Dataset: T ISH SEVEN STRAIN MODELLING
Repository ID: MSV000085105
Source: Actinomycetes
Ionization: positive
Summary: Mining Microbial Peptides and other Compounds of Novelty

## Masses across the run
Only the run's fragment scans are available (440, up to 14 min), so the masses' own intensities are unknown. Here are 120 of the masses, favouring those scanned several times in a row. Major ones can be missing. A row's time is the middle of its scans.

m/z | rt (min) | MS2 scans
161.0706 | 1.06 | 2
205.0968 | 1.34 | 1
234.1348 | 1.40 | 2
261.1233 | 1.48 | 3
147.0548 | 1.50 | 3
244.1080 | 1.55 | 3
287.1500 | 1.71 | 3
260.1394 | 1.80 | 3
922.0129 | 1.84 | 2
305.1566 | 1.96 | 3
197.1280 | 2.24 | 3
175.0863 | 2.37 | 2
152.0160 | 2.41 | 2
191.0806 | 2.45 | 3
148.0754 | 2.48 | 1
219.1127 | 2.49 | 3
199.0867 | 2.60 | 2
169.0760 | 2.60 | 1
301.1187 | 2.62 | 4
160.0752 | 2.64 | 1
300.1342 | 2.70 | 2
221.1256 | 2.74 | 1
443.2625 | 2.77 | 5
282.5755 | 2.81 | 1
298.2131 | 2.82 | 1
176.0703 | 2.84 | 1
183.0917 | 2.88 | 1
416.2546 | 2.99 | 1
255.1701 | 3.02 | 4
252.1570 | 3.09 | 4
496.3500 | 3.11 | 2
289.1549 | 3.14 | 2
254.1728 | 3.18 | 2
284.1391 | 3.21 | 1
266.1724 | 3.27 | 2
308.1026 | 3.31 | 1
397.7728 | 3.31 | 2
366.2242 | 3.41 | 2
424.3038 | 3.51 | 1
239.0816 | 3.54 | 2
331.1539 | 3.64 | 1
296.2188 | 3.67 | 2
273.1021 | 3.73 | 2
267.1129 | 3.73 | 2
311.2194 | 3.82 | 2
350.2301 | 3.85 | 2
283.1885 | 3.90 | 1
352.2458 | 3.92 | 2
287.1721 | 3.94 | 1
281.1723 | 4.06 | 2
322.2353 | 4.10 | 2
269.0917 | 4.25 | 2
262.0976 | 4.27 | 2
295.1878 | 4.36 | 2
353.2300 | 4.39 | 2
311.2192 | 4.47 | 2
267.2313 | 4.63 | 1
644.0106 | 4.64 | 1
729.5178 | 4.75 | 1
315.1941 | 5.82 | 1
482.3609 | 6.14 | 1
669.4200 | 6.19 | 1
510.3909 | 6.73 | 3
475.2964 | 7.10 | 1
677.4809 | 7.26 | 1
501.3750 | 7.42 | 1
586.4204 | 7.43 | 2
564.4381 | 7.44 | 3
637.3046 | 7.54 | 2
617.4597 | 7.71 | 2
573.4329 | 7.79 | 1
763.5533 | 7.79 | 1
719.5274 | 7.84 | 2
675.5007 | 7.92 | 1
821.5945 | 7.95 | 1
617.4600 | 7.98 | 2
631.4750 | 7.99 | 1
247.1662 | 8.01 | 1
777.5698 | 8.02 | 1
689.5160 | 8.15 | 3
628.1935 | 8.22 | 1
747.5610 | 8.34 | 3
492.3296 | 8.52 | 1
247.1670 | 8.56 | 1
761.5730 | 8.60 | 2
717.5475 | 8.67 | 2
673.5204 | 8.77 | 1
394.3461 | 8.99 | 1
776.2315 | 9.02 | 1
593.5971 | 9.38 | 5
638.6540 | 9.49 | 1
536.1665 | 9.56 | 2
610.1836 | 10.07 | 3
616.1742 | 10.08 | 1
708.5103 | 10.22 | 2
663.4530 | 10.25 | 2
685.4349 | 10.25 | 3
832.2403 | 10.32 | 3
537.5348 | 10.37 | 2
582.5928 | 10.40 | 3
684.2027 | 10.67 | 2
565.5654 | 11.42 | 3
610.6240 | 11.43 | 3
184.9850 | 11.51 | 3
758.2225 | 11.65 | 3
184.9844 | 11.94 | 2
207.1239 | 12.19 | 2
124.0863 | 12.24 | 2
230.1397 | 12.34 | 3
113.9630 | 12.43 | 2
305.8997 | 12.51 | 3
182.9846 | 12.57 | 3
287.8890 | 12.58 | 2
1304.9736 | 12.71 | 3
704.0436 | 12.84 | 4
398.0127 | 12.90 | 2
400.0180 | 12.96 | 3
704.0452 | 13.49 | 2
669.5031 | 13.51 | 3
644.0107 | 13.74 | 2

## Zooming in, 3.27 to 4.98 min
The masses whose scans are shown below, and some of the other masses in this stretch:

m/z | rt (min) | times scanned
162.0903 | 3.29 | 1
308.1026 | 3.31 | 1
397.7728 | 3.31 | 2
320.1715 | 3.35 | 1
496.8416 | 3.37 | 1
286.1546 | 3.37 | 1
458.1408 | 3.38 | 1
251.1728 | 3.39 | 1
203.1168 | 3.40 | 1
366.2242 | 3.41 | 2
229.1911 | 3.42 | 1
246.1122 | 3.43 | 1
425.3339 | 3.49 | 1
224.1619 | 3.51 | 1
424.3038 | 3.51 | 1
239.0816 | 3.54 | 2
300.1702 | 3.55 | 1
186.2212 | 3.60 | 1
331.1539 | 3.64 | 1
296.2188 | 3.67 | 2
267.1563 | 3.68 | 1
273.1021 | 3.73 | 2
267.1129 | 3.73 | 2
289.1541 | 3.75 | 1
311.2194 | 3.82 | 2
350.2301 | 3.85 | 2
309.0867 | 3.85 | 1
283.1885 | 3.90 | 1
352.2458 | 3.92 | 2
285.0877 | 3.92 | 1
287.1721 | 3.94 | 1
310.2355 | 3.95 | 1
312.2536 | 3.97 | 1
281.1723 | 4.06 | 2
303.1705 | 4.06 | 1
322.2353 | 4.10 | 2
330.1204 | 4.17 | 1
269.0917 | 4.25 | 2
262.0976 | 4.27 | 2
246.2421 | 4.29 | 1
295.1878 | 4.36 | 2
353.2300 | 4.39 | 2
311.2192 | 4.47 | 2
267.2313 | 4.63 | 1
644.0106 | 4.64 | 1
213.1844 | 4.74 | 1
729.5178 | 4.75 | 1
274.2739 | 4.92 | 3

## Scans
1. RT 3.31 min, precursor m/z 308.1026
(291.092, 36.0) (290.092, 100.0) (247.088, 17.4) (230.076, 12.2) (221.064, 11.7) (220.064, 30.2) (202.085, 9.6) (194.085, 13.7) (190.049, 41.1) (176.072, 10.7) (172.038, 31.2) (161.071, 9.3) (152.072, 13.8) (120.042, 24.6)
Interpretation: C17H14N3O3+; most likely C17H13N3O3 as [M+H]+. No structure assigned.
Peak formulas, by exact mass:
  m/z 161.071 C9H9N2O+
  m/z 172.038 C10H6NO2+
  m/z 190.049 C10H8NO3+
  m/z 247.088 C16H11N2O+
  m/z 290.092 C17H12N3O2+

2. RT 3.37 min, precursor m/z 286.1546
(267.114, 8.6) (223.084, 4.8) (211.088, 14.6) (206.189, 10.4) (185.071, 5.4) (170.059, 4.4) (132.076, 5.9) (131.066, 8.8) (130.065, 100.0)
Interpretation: C16H20N3O2+; most likely C16H19N3O2 as [M+H]+. No structure assigned.
Peak formulas, by exact mass:
  m/z 130.065 C9H8N+
  m/z 132.076 C4H10N3O2+
  m/z 170.059 C11H8NO+
  m/z 185.071 C11H9N2O+
  m/z 211.088 C13H11N2O+

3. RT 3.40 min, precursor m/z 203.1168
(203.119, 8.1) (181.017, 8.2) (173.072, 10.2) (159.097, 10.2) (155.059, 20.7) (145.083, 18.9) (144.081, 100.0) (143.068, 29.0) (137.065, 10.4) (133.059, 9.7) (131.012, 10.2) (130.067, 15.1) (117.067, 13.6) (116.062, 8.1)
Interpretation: C12H15N2O+; most likely C12H14N2O as [M+H]+. No structure assigned. Class: Indoles and derivatives.
Candidates for C12H14N2O [M+H]+, with the chance of each:
  0.43 N-Acetyltryptamine, CC(=O)NCCc1c[nH]c2ccccc12
  0.57 other
Peak formulas, by exact mass:
  m/z 144.081 C10H10N+
  m/z 155.059 C10H7N2+
  m/z 203.119 C12H15N2O+ precursor

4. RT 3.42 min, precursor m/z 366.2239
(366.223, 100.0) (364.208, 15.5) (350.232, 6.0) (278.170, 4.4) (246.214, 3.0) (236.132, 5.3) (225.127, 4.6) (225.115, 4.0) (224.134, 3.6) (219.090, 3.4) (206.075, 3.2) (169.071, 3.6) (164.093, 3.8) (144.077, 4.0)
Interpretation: Unknown.

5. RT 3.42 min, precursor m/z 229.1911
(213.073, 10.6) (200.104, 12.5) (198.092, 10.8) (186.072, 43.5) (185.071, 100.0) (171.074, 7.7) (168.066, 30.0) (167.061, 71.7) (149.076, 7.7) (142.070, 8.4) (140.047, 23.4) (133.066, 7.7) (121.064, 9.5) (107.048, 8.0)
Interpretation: Unknown.

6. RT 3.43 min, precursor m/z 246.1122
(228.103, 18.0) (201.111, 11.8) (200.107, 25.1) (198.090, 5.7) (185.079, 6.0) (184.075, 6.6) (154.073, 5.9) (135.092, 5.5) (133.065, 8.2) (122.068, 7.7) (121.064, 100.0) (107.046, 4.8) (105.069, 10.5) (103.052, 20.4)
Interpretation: Ion formula C14H16NO3+; adduct and structure open.
Peak formulas, by exact mass:
  m/z 105.069 C8H9+
  m/z 121.064 C8H9O+
  m/z 133.065 C9H9O+
  m/z 184.075 C12H10NO+
  m/z 198.090 C13H12NO+
  m/z 200.107 C13H14NO+
  m/z 228.103 C14H14NO2+

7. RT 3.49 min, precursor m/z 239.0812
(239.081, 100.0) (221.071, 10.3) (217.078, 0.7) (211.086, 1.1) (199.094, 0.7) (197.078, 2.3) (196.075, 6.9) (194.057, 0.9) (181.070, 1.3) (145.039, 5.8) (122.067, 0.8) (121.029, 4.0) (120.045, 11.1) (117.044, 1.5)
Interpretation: Ion formula C14H11N2O2+; adduct and structure open.
Peak formulas, by exact mass:
  m/z 117.044 C7H5N2+
  m/z 120.045 C7H6NO+
  m/z 121.029 C7H5O2+
  m/z 145.039 C8H5N2O+
  m/z 196.075 C13H10NO+
  m/z 211.086 C13H11N2O+
  m/z 221.071 C14H9N2O+
  m/z 239.081 C14H11N2O2+ precursor

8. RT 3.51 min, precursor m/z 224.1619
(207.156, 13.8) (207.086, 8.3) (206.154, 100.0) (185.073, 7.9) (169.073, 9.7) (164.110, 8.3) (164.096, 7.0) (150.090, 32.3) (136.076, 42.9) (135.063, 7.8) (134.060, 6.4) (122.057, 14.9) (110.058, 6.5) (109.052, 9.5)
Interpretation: No confident match or formula.

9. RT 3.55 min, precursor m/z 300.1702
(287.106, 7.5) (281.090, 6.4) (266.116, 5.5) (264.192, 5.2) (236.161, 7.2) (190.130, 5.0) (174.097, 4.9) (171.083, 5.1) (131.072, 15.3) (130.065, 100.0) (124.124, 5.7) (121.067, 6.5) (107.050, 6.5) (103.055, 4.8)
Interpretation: C17H22N3O2+; most likely C17H21N3O2 as [M+H]+. No structure assigned.
Peak formulas, by exact mass:
  m/z 103.055 C8H7+
  m/z 130.065 C9H8N+

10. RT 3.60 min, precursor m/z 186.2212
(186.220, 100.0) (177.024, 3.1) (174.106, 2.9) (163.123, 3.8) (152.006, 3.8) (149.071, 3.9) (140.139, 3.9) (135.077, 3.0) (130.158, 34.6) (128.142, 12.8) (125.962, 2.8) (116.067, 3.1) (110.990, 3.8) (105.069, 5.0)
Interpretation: Ion formula C12H28N+; adduct and structure open. Class: Organonitrogen compounds.
Peak formulas, by exact mass:
  m/z 128.142 C8H18N+
  m/z 130.158 C8H20N+
  m/z 186.220 C12H28N+ precursor

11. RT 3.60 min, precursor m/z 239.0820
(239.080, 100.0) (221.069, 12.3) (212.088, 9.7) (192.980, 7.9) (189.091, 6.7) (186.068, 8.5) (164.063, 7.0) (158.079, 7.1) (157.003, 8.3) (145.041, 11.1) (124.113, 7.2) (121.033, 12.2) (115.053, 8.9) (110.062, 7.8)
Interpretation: Ion formula probably C14H11N2O2+.

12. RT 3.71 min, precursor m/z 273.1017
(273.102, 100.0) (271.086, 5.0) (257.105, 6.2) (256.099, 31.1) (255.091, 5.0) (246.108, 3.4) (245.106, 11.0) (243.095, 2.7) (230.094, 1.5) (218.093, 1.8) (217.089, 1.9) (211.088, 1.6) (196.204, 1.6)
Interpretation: C18H13N2O+; most likely C18H12N2O as [M+H]+. No structure assigned.
Candidates for C18H12N2O [M+H]+, with the chance of each:
  0.34 5,7-dihydroindolo[2,3-b]carbazol-6-ol, Oc1c2[nH]c3ccccc3c2cc2c1[nH]c1ccccc12
  0.08 3-(quinolin-4-ylmethylidene)-1H-indol-2-one, O=C1Nc2ccccc2C1=Cc1ccnc2ccccc12
  0.58 other
Peak formulas, by exact mass:
  m/z 230.094 C17H12N+
  m/z 245.106 C17H13N2+
  m/z 255.091 C18H11N2+
  m/z 273.102 C18H13N2O+ precursor

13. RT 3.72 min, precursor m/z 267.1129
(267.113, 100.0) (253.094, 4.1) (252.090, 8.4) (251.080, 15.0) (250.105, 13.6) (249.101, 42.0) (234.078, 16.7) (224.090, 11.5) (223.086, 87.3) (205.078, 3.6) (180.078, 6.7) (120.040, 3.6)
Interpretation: Neutral losses: H2O to 249.101. Tentative formulas, best first: C16H15N2O2+, score 0.92. Top candidate: [M+H]+ of C16H14N2O2. Assuming C16H15N2O2+: peaks explained: 251.080 C15H11N2O2+, 249.101 C16H13N2O+, 223.086 C14H11N2O+.

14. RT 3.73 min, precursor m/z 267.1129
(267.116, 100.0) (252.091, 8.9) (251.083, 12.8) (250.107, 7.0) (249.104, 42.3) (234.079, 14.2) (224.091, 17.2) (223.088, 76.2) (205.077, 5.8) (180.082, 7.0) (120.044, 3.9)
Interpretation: Tentative formulas, best first: C15H20ClO2+, score 0.15.

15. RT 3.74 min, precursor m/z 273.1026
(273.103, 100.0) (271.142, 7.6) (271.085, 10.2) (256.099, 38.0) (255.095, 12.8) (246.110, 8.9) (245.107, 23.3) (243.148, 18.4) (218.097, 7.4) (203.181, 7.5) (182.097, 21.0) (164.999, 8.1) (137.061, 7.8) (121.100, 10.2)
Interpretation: Ion formula probably C18H13N2O+.

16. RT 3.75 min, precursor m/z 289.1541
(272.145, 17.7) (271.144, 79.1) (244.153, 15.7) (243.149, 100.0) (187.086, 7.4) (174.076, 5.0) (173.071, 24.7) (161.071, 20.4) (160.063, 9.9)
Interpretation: C16H21N2O3+; most likely C16H20N2O3 as [M+H]+. No structure assigned. Class: Diazanaphthalenes.
Candidates for C16H20N2O3 [M+H]+, with the chance of each:
  0.14 O=C(O)CCCCCCCc1nc(=O)c2ccccc2[nH]1 (in silico)
  0.86 other
Peak formulas, by exact mass:
  m/z 161.071 C9H9N2O+
  m/z 173.071 C10H9N2O+
  m/z 187.086 C11H11N2O+
  m/z 243.149 C15H19N2O+
  m/z 271.144 C16H19N2O2+

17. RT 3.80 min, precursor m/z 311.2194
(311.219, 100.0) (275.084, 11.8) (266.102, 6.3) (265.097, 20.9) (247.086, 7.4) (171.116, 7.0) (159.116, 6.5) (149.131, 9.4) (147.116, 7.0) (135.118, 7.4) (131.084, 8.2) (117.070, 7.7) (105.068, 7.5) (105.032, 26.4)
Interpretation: Low-mass fragments fit 147.116 C11H15+.

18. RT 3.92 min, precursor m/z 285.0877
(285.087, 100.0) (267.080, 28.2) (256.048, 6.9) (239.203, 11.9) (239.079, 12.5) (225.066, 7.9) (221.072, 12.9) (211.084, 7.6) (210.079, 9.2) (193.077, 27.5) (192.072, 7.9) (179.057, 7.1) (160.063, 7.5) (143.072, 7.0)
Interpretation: Neutral losses: C2H4O2 to 225.066, CH2O2 + H2O to 221.072.

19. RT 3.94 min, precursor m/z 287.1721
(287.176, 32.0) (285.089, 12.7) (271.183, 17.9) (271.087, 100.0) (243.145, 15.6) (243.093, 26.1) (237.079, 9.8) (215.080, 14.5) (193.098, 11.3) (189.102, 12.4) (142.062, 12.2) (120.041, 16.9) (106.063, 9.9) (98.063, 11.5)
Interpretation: Unassigned.

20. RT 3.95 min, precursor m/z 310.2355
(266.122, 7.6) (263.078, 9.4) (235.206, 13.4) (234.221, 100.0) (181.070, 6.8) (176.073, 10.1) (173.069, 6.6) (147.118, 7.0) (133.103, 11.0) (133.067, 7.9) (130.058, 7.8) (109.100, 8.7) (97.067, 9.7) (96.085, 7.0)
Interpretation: Tentative formulas, best first: C18H32NO3+, score 0.20.

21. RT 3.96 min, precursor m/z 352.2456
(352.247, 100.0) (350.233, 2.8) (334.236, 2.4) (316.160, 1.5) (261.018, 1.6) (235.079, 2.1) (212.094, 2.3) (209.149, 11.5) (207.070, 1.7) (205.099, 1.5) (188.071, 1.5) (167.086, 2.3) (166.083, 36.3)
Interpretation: Ion formula probably C18H35NNaO4+.
Peak formulas, by exact mass:
  m/z 166.083 C7H13NNaO2+
  m/z 209.149 C11H22NaO2+
  m/z 334.236 C18H33NNaO3+
  m/z 352.247 C18H35NNaO4+ precursor

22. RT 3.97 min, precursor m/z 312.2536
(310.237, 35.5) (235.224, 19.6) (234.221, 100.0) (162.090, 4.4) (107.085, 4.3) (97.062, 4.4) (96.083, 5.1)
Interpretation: Ion formula probably C18H34NO3+.
Peak formulas, by exact mass:
  m/z 107.085 C8H11+
  m/z 162.090 C10H12NO+
  m/z 234.221 C16H28N+

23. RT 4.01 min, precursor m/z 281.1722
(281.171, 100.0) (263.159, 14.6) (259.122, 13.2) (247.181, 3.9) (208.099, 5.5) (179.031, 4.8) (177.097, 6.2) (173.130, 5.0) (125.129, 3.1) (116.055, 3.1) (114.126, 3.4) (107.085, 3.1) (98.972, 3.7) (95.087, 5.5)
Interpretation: Ion formula probably C16H25O4+. This spectrum alone may not be enough to confirm it.

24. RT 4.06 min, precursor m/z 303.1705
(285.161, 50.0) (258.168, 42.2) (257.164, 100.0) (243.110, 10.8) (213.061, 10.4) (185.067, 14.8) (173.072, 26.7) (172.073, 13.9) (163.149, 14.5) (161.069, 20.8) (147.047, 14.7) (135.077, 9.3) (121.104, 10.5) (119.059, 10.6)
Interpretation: C17H23N2O3+; most likely C17H22N2O3 as [M+H]+. No structure assigned.
Peak formulas, by exact mass:
  m/z 161.069 C9H9N2O+
  m/z 163.149 C12H19+
  m/z 243.110 C14H15N2O2+
  m/z 257.164 C16H21N2O+
  m/z 285.161 C17H21N2O2+

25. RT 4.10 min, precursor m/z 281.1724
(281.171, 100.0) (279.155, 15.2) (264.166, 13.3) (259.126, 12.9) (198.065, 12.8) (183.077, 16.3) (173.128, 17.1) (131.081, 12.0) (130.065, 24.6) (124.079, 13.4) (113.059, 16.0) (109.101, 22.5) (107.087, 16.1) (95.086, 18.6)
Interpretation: Ion formula probably C14H26NaO4+. This spectrum alone may not be enough to confirm it.

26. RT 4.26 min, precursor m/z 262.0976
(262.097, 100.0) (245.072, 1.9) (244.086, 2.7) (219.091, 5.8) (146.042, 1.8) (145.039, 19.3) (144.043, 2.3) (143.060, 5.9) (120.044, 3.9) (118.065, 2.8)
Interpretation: C16H12N3O+; most likely C16H11N3O as [M+H]+. No structure assigned.
Candidates for C16H11N3O [M+H]+, with the chance of each:
  0.18 2-(1H-indol-3-yl)quinazolin-4-(3H)-one, O=c1[nH]c(-c2c[nH]c3ccccc23)nc2ccccc12
  0.14 2-(1H-indol-2-yl)-4aH-quinazolin-4-one, O=C1N=C(c2cc3ccccc3[nH]2)N=C2C=CC=CC12
  0.68 other
Peak formulas, by exact mass:
  m/z 118.065 C8H8N+
  m/z 120.044 C7H6NO+
  m/z 143.060 C9H7N2+
  m/z 144.043 C9H6NO+
  m/z 145.039 C8H5N2O+
  m/z 219.091 C15H11N2+
  m/z 244.086 C16H10N3+
  m/z 245.072 C16H9N2O+
  m/z 262.097 C16H12N3O+ precursor

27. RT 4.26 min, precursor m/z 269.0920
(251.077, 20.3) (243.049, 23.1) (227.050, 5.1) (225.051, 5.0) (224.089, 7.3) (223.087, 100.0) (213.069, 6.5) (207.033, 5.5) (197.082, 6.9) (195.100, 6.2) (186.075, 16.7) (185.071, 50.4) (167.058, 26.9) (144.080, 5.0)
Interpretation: C15H13N2O3+; most likely C15H12N2O3 as [M+H]+. No structure assigned.
Peak formulas, by exact mass:
  m/z 144.080 C10H10N+
  m/z 185.071 C11H9N2O+
  m/z 223.087 C14H11N2O+

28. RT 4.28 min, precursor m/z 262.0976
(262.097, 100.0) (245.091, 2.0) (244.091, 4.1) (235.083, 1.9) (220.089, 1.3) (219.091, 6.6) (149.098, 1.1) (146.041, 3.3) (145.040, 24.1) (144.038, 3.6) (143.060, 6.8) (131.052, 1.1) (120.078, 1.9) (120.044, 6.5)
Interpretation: C16H12N3O+; most likely C16H11N3O as [M+H]+. No structure assigned.
Candidates for C16H11N3O [M+H]+, with the chance of each:
  0.21 2-(1H-indol-3-yl)quinazolin-4-(3H)-one, O=c1[nH]c(-c2c[nH]c3ccccc23)nc2ccccc12
  0.14 2-(1H-indol-2-yl)-3H-quinazolin-4-one, O=c1[nH]c(-c2cc3ccccc3[nH]2)nc2ccccc12
  0.65 other
Peak formulas, by exact mass:
  m/z 120.044 C7H6NO+
  m/z 143.060 C9H7N2+
  m/z 145.040 C8H5N2O+
  m/z 219.091 C15H11N2+
  m/z 262.097 C16H12N3O+ precursor

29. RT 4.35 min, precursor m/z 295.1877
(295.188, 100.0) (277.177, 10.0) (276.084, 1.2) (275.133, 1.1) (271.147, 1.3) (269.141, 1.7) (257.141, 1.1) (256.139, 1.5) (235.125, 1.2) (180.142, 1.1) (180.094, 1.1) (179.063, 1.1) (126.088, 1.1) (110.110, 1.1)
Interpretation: Neutral losses: H2O to 277.177. Tentative formulas, best first: C17H27O4+, score 0.18.

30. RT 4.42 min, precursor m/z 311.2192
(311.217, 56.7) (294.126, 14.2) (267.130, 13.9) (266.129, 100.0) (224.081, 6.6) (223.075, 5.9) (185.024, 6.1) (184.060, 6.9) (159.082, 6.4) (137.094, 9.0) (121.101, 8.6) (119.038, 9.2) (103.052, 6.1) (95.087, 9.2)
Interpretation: Low-mass fragments fit 121.101 C9H13+, 95.087 C7H11+.

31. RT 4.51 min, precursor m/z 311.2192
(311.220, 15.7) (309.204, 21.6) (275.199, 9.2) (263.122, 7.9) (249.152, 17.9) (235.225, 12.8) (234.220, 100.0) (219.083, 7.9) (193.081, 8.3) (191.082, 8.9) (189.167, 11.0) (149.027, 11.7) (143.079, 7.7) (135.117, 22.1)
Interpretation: Ion formula probably C18H31O4+. This spectrum alone may not be enough to confirm it.

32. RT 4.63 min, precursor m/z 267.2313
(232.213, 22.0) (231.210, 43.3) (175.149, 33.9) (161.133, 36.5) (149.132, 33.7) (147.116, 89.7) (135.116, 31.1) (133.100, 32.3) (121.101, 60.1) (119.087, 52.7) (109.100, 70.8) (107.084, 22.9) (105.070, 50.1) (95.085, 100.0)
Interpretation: Ion formula C17H31O2+; adduct and structure open.
Peak formulas, by exact mass:
  m/z 95.085 C7H11+
  m/z 105.070 C8H9+
  m/z 107.084 C8H11+
  m/z 109.100 C8H13+
  m/z 121.101 C9H13+
  m/z 133.100 C10H13+
  m/z 135.116 C10H15+
  m/z 149.132 C11H17+
  m/z 231.210 C17H27+

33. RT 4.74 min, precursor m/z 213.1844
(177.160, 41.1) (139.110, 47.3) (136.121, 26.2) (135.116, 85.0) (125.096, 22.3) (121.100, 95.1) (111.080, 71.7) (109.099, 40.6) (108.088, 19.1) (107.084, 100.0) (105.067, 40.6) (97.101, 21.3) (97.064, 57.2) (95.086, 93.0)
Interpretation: C13H25O2+; most likely C13H24O2 as [M+H]+. No structure assigned.
Candidates for C13H24O2 [M+H]+, with the chance of each:
  0.19 delta-Tridecalactone, CCCCCCCCC1CCCC(=O)O1
  0.81 other
Peak formulas, by exact mass:
  m/z 95.086 C7H11+
  m/z 97.064 C6H9O+
  m/z 97.101 C7H13+
  m/z 107.084 C8H11+
  m/z 111.080 C7H11O+
  m/z 125.096 C8H13O+
  m/z 135.116 C10H15+
  m/z 139.110 C9H15O+

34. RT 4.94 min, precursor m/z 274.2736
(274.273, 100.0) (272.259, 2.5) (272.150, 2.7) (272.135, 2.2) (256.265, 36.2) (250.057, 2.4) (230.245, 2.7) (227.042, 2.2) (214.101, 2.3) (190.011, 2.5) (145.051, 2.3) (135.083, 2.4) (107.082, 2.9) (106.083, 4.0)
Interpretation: C16H36NO2+; most likely C16H35NO2 as [M+H]+. No structure assigned.
Peak formulas, by exact mass:
  m/z 256.265 C16H34NO+
  m/z 274.273 C16H36NO2+ precursor

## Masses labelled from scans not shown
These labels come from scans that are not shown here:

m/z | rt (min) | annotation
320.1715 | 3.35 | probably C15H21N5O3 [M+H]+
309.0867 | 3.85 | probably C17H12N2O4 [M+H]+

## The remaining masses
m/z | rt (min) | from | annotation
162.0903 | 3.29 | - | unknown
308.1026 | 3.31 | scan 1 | probably C17H13N3O3 [M+H]+
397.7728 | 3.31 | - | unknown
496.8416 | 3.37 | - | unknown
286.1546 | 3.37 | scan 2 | probably C16H19N3O2 [M+H]+
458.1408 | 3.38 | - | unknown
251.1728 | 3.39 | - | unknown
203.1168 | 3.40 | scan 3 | probably C12H14N2O [M+H]+
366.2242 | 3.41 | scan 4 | unknown
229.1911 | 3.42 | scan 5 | unknown
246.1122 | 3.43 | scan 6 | C14H16NO3+
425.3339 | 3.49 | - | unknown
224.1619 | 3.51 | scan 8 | unknown
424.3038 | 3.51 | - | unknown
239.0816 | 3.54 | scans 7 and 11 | C14H11N2O2+
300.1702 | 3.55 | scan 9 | probably C17H21N3O2 [M+H]+
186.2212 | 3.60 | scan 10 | C12H28N+
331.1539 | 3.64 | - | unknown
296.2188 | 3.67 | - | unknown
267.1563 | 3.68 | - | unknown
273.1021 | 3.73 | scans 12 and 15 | probably C18H12N2O [M+H]+
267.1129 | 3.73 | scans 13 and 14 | unknown
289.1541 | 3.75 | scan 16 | probably C16H20N2O3 [M+H]+
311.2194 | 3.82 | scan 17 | unknown
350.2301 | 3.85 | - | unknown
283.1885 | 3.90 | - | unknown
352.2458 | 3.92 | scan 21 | tentatively C18H35NNaO4+
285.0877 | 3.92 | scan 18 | unknown
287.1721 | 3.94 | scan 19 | unknown
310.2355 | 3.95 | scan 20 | unknown
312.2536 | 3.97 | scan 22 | tentatively C18H34NO3+
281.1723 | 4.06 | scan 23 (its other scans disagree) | tentatively C16H25O4+
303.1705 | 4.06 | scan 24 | probably C17H22N2O3 [M+H]+
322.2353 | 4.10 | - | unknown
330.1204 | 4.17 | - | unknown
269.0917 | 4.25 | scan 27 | probably C15H12N2O3 [M+H]+
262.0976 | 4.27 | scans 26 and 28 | probably C16H11N3O [M+H]+
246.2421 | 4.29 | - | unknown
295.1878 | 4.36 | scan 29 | unknown
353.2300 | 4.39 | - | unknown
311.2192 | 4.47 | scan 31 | tentatively C18H31O4+
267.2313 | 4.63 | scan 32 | C17H31O2+
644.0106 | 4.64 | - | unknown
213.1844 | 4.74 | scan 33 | probably C13H24O2 [M+H]+
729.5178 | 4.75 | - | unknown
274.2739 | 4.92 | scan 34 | probably C16H35NO2 [M+H]+